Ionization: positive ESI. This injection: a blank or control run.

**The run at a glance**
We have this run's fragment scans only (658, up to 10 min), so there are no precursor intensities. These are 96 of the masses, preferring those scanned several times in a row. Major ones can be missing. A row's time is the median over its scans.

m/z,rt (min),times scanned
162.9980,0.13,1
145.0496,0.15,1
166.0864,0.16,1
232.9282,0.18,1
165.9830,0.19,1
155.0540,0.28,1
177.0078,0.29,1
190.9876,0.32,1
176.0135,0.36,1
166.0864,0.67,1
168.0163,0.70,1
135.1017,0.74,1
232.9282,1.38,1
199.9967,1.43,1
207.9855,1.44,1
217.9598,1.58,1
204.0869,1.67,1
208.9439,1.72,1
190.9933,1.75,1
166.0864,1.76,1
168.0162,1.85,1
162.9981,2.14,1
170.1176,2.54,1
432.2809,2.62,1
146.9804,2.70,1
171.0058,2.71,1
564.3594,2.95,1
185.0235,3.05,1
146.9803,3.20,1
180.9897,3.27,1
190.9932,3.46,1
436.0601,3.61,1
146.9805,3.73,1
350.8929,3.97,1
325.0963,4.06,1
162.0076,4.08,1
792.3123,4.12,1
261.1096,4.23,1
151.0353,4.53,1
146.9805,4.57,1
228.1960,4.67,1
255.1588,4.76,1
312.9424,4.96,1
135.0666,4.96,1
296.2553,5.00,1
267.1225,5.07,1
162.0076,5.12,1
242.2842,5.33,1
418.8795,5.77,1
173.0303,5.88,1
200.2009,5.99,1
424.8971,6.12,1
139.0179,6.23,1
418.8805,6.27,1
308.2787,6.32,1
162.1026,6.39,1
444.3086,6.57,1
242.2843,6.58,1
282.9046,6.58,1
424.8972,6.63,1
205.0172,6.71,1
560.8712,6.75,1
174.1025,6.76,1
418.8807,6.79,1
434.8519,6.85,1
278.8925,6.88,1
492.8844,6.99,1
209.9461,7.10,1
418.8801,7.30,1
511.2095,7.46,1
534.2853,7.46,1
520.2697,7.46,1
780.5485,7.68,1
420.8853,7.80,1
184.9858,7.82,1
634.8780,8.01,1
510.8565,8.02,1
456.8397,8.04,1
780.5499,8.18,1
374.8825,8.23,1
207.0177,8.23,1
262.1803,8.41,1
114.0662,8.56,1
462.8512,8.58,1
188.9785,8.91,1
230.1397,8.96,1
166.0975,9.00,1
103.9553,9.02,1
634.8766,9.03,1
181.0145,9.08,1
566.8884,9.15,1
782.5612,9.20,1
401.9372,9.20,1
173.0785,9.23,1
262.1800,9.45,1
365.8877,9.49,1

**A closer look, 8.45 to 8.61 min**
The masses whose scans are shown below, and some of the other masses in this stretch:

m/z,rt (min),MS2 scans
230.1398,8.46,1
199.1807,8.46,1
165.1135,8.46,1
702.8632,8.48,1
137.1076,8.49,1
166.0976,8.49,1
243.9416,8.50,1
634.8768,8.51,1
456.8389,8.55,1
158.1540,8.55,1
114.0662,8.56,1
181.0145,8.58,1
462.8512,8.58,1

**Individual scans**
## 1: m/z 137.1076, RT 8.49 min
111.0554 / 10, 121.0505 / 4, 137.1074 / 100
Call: Tentative composition C8H13N2+. This scan alone may not settle the call.

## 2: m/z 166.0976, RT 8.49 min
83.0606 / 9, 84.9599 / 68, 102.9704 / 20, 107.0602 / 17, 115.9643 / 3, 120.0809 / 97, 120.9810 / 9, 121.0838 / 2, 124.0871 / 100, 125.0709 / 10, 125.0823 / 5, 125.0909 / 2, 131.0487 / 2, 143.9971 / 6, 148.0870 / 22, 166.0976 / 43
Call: Ion C8H12N3O+, likely [M+H]+ of C8H11N3O; structure open.

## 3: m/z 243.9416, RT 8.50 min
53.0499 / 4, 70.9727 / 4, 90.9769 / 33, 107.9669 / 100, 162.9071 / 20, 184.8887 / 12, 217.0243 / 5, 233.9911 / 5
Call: Reads as inorganic or metal-containing ion. Estimated probability 0.80.

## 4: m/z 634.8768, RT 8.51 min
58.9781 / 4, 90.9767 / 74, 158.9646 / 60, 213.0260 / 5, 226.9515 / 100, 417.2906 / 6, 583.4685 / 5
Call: Reads as salt cluster ion. Estimated probability 0.80.

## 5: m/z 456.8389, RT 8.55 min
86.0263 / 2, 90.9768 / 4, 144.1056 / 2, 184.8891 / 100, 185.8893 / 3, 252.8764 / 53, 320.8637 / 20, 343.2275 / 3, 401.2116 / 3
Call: Reads as inorganic or metal-containing ion. Estimated probability 0.80.

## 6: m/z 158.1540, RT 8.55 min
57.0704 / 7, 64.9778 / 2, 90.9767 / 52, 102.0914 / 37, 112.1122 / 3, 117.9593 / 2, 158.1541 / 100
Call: Ion C9H20NO+, likely [M+H]+ of C9H19NO; structure open.

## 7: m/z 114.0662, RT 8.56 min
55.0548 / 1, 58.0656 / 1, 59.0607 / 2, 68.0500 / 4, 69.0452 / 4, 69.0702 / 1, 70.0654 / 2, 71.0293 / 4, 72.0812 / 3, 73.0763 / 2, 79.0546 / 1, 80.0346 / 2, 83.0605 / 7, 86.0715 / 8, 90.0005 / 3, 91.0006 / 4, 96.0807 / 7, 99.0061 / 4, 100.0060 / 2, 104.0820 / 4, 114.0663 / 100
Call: The ion is C4H8N3O+. This scan alone may not settle the call.

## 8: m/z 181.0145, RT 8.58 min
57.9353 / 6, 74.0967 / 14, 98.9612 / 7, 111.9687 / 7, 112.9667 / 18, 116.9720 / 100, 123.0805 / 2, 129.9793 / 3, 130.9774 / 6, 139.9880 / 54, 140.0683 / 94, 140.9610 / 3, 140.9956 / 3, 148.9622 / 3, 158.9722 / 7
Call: Reads as inorganic or metal-containing ion. Estimated probability 0.80.

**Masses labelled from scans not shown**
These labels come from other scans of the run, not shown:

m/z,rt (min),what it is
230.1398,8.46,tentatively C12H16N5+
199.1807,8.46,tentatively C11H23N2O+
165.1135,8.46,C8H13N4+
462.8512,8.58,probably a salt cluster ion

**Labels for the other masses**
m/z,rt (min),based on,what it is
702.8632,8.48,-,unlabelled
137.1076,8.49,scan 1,tentatively C8H13N2+
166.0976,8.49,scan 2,probably C8H11N3O [M+H]+
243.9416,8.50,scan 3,probably an inorganic or metal-containing ion
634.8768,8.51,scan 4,probably a salt cluster ion
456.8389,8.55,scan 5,probably an inorganic or metal-containing ion
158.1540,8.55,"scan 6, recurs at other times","probably C9H19NO [M+H]+ (perhaps background, or a peak's tail)"
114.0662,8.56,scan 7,probably C4H8N3O+
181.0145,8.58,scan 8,probably an inorganic or metal-containing ion